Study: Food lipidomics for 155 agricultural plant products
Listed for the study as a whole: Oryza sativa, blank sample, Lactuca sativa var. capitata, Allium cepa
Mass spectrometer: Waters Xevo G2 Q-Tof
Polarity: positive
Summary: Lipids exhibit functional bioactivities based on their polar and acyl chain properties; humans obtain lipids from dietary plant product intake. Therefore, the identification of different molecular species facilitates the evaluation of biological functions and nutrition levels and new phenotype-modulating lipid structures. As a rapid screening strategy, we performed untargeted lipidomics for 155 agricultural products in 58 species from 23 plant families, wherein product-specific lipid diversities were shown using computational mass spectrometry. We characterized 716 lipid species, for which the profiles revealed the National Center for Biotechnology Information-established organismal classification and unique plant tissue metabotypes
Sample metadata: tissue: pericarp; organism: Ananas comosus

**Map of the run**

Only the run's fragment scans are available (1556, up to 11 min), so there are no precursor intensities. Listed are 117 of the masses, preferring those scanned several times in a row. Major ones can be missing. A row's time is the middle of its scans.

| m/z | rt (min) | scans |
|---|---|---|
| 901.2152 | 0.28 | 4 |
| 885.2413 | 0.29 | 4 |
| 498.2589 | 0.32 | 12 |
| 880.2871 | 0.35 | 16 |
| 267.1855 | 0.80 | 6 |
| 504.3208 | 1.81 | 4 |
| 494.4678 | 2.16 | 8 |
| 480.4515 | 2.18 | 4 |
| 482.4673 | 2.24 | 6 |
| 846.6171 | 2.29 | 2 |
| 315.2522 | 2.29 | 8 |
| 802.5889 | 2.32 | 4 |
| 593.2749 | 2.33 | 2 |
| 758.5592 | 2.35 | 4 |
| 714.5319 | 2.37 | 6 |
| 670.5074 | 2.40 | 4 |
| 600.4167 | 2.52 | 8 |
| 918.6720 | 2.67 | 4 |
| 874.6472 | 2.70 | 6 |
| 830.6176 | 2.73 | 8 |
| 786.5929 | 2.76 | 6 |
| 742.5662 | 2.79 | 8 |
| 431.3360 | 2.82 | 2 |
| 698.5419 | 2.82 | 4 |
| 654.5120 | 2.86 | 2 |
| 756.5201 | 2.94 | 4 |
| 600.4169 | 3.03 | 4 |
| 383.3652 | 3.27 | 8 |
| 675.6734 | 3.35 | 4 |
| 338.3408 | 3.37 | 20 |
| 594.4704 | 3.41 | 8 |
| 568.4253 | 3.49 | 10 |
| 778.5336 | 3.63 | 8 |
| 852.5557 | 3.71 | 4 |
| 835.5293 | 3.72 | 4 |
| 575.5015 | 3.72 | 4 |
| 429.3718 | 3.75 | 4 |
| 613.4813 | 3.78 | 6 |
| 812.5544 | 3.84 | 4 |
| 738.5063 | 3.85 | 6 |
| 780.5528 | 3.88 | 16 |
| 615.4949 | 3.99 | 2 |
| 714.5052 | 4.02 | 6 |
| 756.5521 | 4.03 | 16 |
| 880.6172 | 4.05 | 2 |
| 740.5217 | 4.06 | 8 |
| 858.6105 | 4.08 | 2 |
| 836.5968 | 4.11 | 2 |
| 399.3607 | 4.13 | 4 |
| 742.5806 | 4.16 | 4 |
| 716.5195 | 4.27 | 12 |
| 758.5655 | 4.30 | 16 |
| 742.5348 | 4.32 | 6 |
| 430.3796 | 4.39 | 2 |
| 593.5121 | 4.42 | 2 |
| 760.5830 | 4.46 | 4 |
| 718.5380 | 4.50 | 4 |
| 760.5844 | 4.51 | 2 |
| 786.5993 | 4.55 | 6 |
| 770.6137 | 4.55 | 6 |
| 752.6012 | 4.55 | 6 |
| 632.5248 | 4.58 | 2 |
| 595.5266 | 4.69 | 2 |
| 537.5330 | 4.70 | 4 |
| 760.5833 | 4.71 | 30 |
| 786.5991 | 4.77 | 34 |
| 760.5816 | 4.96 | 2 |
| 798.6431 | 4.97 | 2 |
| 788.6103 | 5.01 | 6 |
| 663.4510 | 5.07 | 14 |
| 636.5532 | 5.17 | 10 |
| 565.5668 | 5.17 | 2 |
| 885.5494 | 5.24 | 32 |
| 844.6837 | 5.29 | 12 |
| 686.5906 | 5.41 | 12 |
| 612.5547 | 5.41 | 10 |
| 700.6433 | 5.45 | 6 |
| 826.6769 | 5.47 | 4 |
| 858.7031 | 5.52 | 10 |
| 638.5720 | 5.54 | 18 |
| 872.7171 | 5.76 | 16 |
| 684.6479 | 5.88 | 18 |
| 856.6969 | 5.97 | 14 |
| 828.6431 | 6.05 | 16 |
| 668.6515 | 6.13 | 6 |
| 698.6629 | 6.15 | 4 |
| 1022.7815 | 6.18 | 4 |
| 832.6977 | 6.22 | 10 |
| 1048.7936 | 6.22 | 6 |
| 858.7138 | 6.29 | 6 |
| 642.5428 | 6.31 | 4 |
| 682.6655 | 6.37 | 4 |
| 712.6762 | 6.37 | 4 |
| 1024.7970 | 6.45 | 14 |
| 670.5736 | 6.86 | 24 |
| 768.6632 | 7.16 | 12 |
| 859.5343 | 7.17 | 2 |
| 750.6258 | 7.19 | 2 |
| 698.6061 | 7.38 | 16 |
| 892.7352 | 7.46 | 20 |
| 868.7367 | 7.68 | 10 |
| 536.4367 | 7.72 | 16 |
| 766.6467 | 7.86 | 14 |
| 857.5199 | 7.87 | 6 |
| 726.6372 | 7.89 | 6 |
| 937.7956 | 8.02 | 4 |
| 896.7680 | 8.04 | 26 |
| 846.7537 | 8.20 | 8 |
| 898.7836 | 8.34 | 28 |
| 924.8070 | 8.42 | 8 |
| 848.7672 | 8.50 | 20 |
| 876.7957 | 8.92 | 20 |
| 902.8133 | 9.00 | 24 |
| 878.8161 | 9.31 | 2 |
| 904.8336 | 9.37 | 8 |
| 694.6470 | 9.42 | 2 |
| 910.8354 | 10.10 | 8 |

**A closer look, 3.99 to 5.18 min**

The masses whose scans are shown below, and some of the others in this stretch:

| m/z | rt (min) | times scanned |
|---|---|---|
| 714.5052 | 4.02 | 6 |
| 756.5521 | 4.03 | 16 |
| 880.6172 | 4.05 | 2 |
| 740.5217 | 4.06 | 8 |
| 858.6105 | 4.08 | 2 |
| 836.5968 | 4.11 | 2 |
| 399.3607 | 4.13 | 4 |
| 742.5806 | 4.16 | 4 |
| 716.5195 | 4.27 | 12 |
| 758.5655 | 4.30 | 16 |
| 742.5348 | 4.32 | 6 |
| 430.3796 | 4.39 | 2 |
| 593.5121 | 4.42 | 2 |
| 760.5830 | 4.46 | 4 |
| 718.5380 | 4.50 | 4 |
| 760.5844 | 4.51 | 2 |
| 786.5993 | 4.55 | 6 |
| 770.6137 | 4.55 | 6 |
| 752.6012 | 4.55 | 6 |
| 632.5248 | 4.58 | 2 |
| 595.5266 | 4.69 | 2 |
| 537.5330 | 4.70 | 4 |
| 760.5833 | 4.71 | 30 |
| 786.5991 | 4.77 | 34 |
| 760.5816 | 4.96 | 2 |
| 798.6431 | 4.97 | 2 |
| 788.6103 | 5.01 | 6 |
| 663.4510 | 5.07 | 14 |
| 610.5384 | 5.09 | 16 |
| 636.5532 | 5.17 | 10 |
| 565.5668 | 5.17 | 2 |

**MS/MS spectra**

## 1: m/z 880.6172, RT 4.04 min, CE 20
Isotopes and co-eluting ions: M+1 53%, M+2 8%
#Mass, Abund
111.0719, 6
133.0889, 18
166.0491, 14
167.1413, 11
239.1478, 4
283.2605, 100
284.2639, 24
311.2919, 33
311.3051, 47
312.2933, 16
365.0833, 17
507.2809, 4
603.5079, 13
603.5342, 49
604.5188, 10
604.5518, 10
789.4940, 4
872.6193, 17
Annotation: Likely multiply charged ion. This ion alone may not settle the call.

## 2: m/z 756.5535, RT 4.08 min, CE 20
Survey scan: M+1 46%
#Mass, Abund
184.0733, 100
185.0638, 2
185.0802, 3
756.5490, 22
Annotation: Fragments are those of a phosphatidylcholine. Mass fits PC 34:3, C42H78NO8P, as [M+H]+. Only the total of carbons and double bonds is known.
Annotated peaks:
184.0733 C5H15NO4P+
756.5490 precursor

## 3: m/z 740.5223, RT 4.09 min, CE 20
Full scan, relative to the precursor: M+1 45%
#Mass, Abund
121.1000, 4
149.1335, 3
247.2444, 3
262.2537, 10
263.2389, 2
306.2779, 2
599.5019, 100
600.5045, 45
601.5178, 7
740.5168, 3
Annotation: Lipid: PE 36:4 (C41H74NO8P, [M+H]+).
Annotated peaks:
262.2537 C18H32N+
599.5019 C39H67O4+
601.5178 C39H69O4+
740.5168 precursor

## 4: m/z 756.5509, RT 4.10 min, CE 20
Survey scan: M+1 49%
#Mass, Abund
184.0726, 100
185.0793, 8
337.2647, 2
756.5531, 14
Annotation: Level 3: PC 34:3 | C42H78NO8P | [M+H]+.
Annotated peaks:
184.0726 C5H15NO4P+
756.5531 precursor

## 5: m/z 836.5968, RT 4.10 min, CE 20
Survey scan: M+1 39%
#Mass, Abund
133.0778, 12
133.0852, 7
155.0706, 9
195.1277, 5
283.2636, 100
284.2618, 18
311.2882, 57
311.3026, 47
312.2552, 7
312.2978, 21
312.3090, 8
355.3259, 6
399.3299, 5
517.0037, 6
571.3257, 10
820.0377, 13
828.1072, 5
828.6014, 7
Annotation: Likely multiply charged ion. This ion alone may not settle the call.

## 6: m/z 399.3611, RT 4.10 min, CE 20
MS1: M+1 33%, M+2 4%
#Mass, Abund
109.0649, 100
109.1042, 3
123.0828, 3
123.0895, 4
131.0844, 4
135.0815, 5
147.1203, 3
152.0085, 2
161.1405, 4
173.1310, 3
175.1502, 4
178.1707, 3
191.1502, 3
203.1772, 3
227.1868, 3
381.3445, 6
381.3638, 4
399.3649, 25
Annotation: Best ion formula, uncertain: C28H47O+. This scan alone may not settle the call.
Annotated peaks:
109.0649 C7H9O+
131.0844 C10H11+
135.0815 C9H11O+
399.3649 precursor
Chance of each structure for C28H46O [M+H]+:
CCC(C)CCCC(C)C1CCC2C3CCC4=CC(=O)CCC4(C)C3CCC12C (10%)
Dihydrotachysterol, CC1CCC(O)CC1=CC=C1CCCC2(C)C1CCC2C(C)C=CC(C)C(C)C (5%)
CC(C)CCCC(C)C1CCC2C3C(C)CC4=CC(=O)CCC4(C)C3CCC12C (4%)
campest-4-en-3-one, CC(C)C(C)CCC(C)C1CCC2C3CCC4=CC(=O)CCC4(C)C3CCC12C (4%)
CCC(CCCC1CCC2C3CCC4=CC(=O)CCC4(C)C3CCC12C)C(C)C (3%)
none of these (74%)

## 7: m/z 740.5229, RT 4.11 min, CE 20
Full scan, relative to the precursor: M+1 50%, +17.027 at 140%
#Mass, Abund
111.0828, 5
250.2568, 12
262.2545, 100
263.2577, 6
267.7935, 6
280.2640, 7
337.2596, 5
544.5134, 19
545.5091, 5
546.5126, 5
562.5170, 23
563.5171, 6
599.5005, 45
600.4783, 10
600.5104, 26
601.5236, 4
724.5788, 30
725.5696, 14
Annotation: Fragments are those of a phosphatidylethanolamine. Mass fits PE 36:4, C41H74NO8P, as [M+H]+. Only the total of carbons and double bonds is known.
Annotated peaks:
262.2545 C18H32N+
280.2640 C18H34NO+
562.5170 C36H68NO3+
599.5005 C39H67O4+
600.4783 C34H67NO5P+
600.5104 C35H71NO4P+

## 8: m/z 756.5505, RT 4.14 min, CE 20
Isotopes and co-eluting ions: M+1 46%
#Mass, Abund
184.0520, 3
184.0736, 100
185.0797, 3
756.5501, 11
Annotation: PC 34:3, C42H78NO8P, [M+H]+; phosphatidylcholine by its class-specific fragments. Only the total of carbons and double bonds is known.
Annotated peaks:
184.0736 C5H15NO4P+
756.5501 precursor

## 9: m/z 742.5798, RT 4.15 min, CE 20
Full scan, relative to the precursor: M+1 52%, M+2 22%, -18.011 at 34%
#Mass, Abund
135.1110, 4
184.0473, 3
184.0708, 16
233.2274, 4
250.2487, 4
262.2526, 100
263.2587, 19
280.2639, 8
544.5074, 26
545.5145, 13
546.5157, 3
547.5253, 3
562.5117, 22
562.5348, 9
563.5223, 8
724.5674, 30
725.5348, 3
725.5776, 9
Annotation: C42H80NO9+; most likely C42H79NO9 as [M+H]+. No structure assigned. Likely class: Sphingolipids.
Annotated peaks:
262.2526 C18H32N+
280.2639 C18H34NO+
544.5074 C36H66NO2+
545.5145 C33H69O5+
562.5117 C40H66O+•
562.5348 C40H68N+
563.5223 C40H67O+
724.5674 C42H78NO8+ (loss of H2O)

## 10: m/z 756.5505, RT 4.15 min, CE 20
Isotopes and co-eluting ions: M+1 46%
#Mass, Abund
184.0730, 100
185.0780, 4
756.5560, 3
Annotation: Lipid: PC 34:3 (C42H78NO8P, [M+H]+).
Annotated peaks:
184.0730 C5H15NO4P+
756.5560 precursor

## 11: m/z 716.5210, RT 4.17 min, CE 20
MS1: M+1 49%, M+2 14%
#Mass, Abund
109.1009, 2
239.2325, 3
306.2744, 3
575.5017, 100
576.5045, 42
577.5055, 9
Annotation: PE 34:2, C39H74NO8P, [M+H]+; phosphatidylethanolamine by its class-specific fragments.
Annotated peaks:
575.5017 C37H67O4+

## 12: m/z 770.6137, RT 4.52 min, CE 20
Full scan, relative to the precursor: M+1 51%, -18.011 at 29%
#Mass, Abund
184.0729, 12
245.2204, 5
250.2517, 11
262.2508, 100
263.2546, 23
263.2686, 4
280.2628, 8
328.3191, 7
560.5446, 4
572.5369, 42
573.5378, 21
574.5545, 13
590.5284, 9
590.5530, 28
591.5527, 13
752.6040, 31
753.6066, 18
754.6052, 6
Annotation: The ion is C44H84NO9+. Likely class: Sphingolipids.
Annotated peaks:
250.2517 C17H32N+
280.2628 C18H34NO+
328.3191 C20H42NO2+
574.5545 C38H72NO2+
590.5284 C41H68NO+
590.5530 C38H72NO3+
591.5527 C42H71O+
752.6040 C44H82NO8+ (loss of H2O)
753.6066 C44H83NO8+•

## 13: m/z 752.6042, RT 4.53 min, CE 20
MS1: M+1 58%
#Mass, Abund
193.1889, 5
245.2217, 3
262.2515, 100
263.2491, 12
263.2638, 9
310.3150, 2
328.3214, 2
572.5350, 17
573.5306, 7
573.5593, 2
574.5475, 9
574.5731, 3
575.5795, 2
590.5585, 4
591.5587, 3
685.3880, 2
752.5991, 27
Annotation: The ion is C44H82NO8+. Likely class: Sphingolipids.
Annotated peaks:
262.2515 C18H32N+
752.5991 precursor

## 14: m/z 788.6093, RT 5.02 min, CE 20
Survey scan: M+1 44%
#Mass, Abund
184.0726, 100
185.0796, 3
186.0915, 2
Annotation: phosphatidylcholine; PC 36:1; C44H86NO8P; [M+H]+.
Annotated peaks:
184.0726 C5H15NO4P+

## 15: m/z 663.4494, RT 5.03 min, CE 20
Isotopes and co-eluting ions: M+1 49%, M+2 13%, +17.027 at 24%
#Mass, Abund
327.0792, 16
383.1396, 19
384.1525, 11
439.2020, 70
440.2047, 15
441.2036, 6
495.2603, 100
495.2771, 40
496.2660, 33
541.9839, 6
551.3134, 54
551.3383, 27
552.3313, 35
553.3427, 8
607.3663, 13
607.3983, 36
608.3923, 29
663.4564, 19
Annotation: The ion is C42H64O4P+. This scan alone may not settle the call. Some main peaks are unassigned, so the spectrum may be mixed.

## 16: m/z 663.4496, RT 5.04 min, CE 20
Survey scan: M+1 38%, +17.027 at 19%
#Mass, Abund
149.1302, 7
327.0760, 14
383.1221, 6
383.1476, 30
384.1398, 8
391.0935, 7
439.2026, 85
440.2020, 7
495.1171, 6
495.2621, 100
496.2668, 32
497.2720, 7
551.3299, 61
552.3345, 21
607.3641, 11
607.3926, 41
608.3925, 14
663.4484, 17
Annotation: [M+H]+ of C42H63O4P, probably Tris(2,4-di-tert-butylphenyl)phosphate, CC(C)(C)c1ccc(OP(=O)(Oc2ccc(C(C)(C)C)cc2C(C)(C)C)Oc2ccc(C(C)(C)C)cc2C(C)(C)C)c(C(C)(C)C)c1. Likely class: Organic phosphoric acids and derivatives.
Annotated peaks:
327.0760 C18H16O4P+
439.2026 C26H32O4P+
551.3299 C34H48O4P+
607.3926 C38H56O4P+ (loss of C4H8)
663.4484 precursor
Chance of each structure for C42H63O4P [M+H]+:
Tris(2,4-di-tert-butylphenyl)phosphate, CC(C)(C)c1ccc(OP(=O)(Oc2ccc(C(C)(C)C)cc2C(C)(C)C)Oc2ccc(C(C)(C)C)cc2C(C)(C)C)c(C(C)(C)C)c1 (82%)
none of these (18%)

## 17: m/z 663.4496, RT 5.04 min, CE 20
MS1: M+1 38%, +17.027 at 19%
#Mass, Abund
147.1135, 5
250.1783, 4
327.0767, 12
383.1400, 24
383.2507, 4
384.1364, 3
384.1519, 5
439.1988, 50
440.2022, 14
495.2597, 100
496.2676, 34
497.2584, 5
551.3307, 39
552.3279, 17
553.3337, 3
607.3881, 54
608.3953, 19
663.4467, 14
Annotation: [M+H]+ of C42H63O4P, probably Tris(2,4-di-tert-butylphenyl)phosphate, CC(C)(C)c1ccc(OP(=O)(Oc2ccc(C(C)(C)C)cc2C(C)(C)C)Oc2ccc(C(C)(C)C)cc2C(C)(C)C)c(C(C)(C)C)c1. Some main peaks are unassigned, so the spectrum may be mixed.

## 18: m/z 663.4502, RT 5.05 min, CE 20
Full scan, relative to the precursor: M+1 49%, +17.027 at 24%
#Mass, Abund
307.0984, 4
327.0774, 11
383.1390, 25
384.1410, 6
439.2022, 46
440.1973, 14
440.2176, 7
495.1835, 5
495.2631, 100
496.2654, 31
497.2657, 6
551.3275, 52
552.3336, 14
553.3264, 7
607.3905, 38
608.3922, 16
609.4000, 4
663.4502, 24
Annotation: Neutral formula C42H63O4P ([M+H]+); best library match Tris(2,4-di-tert-butylphenyl)phosphate, SMILES CC(C)(C)c1ccc(OP(=O)(Oc2ccc(C(C)(C)C)cc2C(C)(C)C)Oc2ccc(C(C)(C)C)cc2C(C)(C)C)c(C(C)(C)C)c1. Compound class: Organic acids and derivatives / Organic phosphoric acids and derivatives.
Annotated peaks:
327.0774 C18H16O4P+
383.1390 C22H24O4P+
439.2022 C26H32O4P+
495.2631 C30H40O4P+
551.3275 C34H48O4P+
607.3905 C38H56O4P+ (loss of C4H8)
663.4502 precursor

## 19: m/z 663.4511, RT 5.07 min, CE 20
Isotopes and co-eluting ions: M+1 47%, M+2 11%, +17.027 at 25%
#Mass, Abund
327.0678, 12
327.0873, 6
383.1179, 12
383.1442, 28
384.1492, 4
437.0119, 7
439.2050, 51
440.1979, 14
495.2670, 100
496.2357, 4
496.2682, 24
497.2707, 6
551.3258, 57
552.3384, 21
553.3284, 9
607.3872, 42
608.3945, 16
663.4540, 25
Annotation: Level 2: Tris(2,4-di-tert-butylphenyl)phosphate | C42H63O4P | [M+H]+ | CC(C)(C)c1ccc(OP(=O)(Oc2ccc(C(C)(C)C)cc2C(C)(C)C)Oc2ccc(C(C)(C)C)cc2C(C)(C)C)c(C(C)(C)C)c1.
Annotated peaks:
439.2050 C26H32O4P+
495.2670 C30H40O4P+
551.3258 C34H48O4P+
552.3384 C34H49O4P+•
607.3872 C38H56O4P+ (loss of C4H8)
608.3945 C38H57O4P+•
663.4540 precursor

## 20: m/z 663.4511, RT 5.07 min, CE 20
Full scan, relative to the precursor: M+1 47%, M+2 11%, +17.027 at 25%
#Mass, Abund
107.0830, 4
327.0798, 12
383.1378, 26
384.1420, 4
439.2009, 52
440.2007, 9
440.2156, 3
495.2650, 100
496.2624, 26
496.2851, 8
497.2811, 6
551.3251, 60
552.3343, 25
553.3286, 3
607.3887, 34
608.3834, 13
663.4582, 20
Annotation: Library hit: Tris(2,4-di-tert-butylphenyl)phosphate; C42H63O4P; [M+H]+; CC(C)(C)c1ccc(OP(=O)(Oc2ccc(C(C)(C)C)cc2C(C)(C)C)Oc2ccc(C(C)(C)C)cc2C(C)(C)C)c(C(C)(C)C)c1. Stereochemistry is not determined.
Annotated peaks:
439.2009 C26H32O4P+
495.2650 C30H40O4P+
551.3251 C34H48O4P+
552.3343 C34H49O4P+•
607.3887 C38H56O4P+ (loss of C4H8)
663.4582 precursor

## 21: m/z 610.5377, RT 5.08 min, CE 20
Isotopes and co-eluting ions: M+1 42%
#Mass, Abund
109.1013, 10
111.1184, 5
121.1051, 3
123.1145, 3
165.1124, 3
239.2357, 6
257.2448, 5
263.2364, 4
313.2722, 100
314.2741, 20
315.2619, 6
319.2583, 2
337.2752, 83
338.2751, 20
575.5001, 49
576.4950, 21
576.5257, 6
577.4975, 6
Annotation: The ion is C37H72NO5+. Likely class: Glycerolipids.
Annotated peaks:
109.1013 C8H13+
239.2357 C16H31O+
263.2364 C18H31O+
313.2722 C19H37O3+
337.2752 C21H37O3+
575.5001 C37H67O4+ (loss of H2O + NH3)
576.4950 C36H66NO4+

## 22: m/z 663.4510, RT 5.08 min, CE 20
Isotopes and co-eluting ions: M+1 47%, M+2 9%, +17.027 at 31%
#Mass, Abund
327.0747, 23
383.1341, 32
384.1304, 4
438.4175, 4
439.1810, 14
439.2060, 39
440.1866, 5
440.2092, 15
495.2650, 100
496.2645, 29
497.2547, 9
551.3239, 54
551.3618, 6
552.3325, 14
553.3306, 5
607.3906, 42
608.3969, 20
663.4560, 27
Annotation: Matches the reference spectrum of Tris(2,4-di-tert-butylphenyl)phosphate. Formula C42H63O4P, ion [M+H]+, structure CC(C)(C)c1ccc(OP(=O)(Oc2ccc(C(C)(C)C)cc2C(C)(C)C)Oc2ccc(C(C)(C)C)cc2C(C)(C)C)c(C(C)(C)C)c1. Class: Organic acids and derivatives / Organic phosphoric acids and derivatives.
Annotated peaks:
439.2060 C26H32O4P+
495.2650 C30H40O4P+
552.3325 C34H49O4P+•
607.3906 C38H56O4P+ (loss of C4H8)
663.4560 precursor

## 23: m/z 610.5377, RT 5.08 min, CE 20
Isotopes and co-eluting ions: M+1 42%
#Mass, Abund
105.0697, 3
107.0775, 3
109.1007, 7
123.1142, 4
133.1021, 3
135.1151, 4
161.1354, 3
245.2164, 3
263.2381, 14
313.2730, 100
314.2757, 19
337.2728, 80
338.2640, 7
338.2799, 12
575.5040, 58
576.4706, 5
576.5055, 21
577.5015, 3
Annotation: diacylglycerol; DG 16:0_18:2; C37H68O5; [M+NH4]+.
Annotated peaks:
109.1007 C8H13+
263.2381 C18H31O+
313.2730 C19H37O3+
337.2728 C21H37O3+
575.5040 C37H67O4+ (loss of H2O + NH3)

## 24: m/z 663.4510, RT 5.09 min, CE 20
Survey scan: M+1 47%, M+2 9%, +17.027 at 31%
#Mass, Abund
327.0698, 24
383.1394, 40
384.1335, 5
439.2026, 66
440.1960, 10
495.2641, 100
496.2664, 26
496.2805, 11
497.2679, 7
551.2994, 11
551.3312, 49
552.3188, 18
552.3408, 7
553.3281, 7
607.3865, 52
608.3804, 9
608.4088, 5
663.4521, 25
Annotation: [M+H]+ of C42H63O4P, probably Tris(2,4-di-tert-butylphenyl)phosphate, CC(C)(C)c1ccc(OP(=O)(Oc2ccc(C(C)(C)C)cc2C(C)(C)C)Oc2ccc(C(C)(C)C)cc2C(C)(C)C)c(C(C)(C)C)c1. Likely class: Organic phosphoric acids and derivatives.
Annotated peaks:
383.1394 C22H24O4P+
439.2026 C26H32O4P+
495.2641 C30H40O4P+
551.3312 C34H48O4P+
663.4521 precursor
Chance of each structure for C42H63O4P [M+H]+:
Tris(2,4-di-tert-butylphenyl)phosphate, CC(C)(C)c1ccc(OP(=O)(Oc2ccc(C(C)(C)C)cc2C(C)(C)C)Oc2ccc(C(C)(C)C)cc2C(C)(C)C)c(C(C)(C)C)c1 (80%)
none of these (20%)

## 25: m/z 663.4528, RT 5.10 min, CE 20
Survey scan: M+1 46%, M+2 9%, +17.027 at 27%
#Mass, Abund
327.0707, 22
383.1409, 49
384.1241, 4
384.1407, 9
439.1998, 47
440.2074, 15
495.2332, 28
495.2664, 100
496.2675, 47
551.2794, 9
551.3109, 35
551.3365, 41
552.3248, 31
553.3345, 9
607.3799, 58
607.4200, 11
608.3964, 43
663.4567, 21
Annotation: [M+H]+ of C42H63O4P; probably Tris(2,4-di-tert-butylphenyl)phosphate, CC(C)(C)c1ccc(OP(=O)(Oc2ccc(C(C)(C)C)cc2C(C)(C)C)Oc2ccc(C(C)(C)C)cc2C(C)(C)C)c(C(C)(C)C)c1 or a near isomer.

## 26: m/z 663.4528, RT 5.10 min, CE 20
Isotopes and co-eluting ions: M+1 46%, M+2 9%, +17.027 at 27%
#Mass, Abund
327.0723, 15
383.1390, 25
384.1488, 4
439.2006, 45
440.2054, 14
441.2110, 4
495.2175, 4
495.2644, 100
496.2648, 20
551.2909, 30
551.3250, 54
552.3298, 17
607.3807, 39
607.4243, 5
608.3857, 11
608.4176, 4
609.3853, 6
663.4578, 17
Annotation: [M+H]+ of C42H63O4P, probably Tris(2,4-di-tert-butylphenyl)phosphate, CC(C)(C)c1ccc(OP(=O)(Oc2ccc(C(C)(C)C)cc2C(C)(C)C)Oc2ccc(C(C)(C)C)cc2C(C)(C)C)c(C(C)(C)C)c1. Likely class: Organic phosphoric acids and derivatives.
Annotated peaks:
383.1390 C22H24O4P+
439.2006 C26H32O4P+
495.2644 C30H40O4P+
551.3250 C34H48O4P+
607.4243 C39H60O3P+ (loss of C3H4O)
663.4578 precursor
Chance of each structure for C42H63O4P [M+H]+:
Tris(2,4-di-tert-butylphenyl)phosphate, CC(C)(C)c1ccc(OP(=O)(Oc2ccc(C(C)(C)C)cc2C(C)(C)C)Oc2ccc(C(C)(C)C)cc2C(C)(C)C)c(C(C)(C)C)c1 (82%)
none of these (18%)

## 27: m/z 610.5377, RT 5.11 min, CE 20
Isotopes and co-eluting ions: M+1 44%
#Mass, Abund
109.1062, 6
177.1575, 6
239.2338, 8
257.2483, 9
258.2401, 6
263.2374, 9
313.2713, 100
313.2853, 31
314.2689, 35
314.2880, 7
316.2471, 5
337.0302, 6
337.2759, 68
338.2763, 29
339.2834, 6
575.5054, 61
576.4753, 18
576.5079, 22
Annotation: The ion is C37H72NO5+. Likely class: Glycerolipids. This scan alone may not settle the call.
Annotated peaks:
257.2483 C16H33O2+
263.2374 C18H31O+
314.2689 C18H36NO3+
316.2471 C17H34NO4+
337.2759 C21H37O3+
575.5054 C37H67O4+ (loss of H2O + NH3)

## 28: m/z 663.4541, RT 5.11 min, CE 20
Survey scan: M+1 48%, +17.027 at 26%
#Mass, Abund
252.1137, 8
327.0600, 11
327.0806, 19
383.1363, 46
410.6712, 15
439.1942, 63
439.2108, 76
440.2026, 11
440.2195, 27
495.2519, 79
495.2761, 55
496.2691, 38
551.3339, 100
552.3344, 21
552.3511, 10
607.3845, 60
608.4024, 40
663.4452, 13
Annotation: The ion is C42H64O4P+. This scan alone may not settle the call. Some main peaks are unassigned, so the spectrum may be mixed.

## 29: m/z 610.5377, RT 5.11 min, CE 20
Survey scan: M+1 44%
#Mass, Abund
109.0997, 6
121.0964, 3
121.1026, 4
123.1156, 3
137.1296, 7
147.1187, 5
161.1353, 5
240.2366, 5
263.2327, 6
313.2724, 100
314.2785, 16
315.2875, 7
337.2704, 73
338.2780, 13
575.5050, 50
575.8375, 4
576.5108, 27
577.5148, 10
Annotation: diacylglycerol; DG 16:0_18:2; C37H68O5; [M+NH4]+.
Annotated peaks:
313.2724 C19H37O3+
315.2875 C19H39O3+
575.5050 C37H67O4+ (loss of H2O + NH3)
576.5108 C37H68O4+•

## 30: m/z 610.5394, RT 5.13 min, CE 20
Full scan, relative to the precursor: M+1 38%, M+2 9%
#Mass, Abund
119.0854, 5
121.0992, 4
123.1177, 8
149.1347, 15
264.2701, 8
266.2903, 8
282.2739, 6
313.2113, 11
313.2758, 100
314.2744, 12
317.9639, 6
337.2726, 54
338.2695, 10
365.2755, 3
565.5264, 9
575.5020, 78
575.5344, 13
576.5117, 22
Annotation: The ion is C37H72NO5+. Likely class: Glycerolipids.
Annotated peaks:
119.0854 C9H11+
123.1177 C9H15+
264.2701 C18H34N+
337.2726 C21H37O3+
338.2695 C20H36NO3+
575.5020 C37H67O4+ (loss of H2O + NH3)
576.5117 C37H68O4+•

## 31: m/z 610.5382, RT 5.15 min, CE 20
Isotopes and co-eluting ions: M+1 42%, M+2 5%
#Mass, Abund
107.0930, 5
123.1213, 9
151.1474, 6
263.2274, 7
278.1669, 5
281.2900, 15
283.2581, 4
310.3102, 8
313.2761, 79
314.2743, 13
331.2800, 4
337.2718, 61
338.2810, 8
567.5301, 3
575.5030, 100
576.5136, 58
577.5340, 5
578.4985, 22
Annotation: The ion is C37H72NO5+. Likely class: Glycerolipids.
Annotated peaks:
151.1474 C11H19+
310.3102 C20H40NO+
313.2761 C22H35N+•
337.2718 C21H37O3+
575.5030 C37H67O4+ (loss of H2O + NH3)
576.5136 C37H68O4+•

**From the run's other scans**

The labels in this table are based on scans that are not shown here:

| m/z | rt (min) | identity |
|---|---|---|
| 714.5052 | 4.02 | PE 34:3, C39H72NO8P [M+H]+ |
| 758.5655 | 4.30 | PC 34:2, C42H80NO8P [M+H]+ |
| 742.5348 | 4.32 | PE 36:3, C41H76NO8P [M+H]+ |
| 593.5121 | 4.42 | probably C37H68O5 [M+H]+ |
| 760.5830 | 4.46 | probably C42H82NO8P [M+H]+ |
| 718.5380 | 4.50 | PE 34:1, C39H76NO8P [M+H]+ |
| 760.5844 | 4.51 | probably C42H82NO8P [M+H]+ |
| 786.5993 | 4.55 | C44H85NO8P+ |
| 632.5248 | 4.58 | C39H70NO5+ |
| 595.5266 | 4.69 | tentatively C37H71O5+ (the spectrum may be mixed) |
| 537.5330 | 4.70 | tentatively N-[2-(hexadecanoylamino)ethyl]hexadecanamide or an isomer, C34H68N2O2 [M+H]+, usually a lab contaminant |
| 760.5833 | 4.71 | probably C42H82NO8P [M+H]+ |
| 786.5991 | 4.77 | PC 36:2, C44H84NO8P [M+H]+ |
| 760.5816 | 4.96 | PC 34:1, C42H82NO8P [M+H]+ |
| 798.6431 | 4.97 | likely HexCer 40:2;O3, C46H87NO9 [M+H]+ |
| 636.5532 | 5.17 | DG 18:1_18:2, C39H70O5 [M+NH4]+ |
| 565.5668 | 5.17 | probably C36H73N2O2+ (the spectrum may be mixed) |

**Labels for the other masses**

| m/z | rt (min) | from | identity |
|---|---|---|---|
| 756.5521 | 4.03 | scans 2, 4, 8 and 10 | PC 34:3, C42H78NO8P [M+H]+ |
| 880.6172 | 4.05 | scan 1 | probably a multiply charged ion |
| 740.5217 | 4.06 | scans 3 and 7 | PE 36:4, C41H74NO8P [M+H]+ |
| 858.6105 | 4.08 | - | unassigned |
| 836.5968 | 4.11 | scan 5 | probably a multiply charged ion |
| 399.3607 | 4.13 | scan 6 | tentatively C28H47O+ |
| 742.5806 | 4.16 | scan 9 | probably C42H79NO9 [M+H]+ |
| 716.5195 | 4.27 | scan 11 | PE 34:2, C39H74NO8P [M+H]+ |
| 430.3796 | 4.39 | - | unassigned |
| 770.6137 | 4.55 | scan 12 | C44H84NO9+ |
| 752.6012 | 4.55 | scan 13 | C44H82NO8+ |
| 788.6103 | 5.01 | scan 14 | PC 36:1, C44H86NO8P [M+H]+ |
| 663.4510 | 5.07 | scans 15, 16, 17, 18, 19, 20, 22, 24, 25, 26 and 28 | likely Tris(2,4-di-tert-butylphenyl)phosphate, C42H63O4P [M+H]+, usually a lab contaminant |
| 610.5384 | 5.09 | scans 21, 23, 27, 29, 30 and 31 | DG 16:0_18:2, C37H68O5 [M+NH4]+ |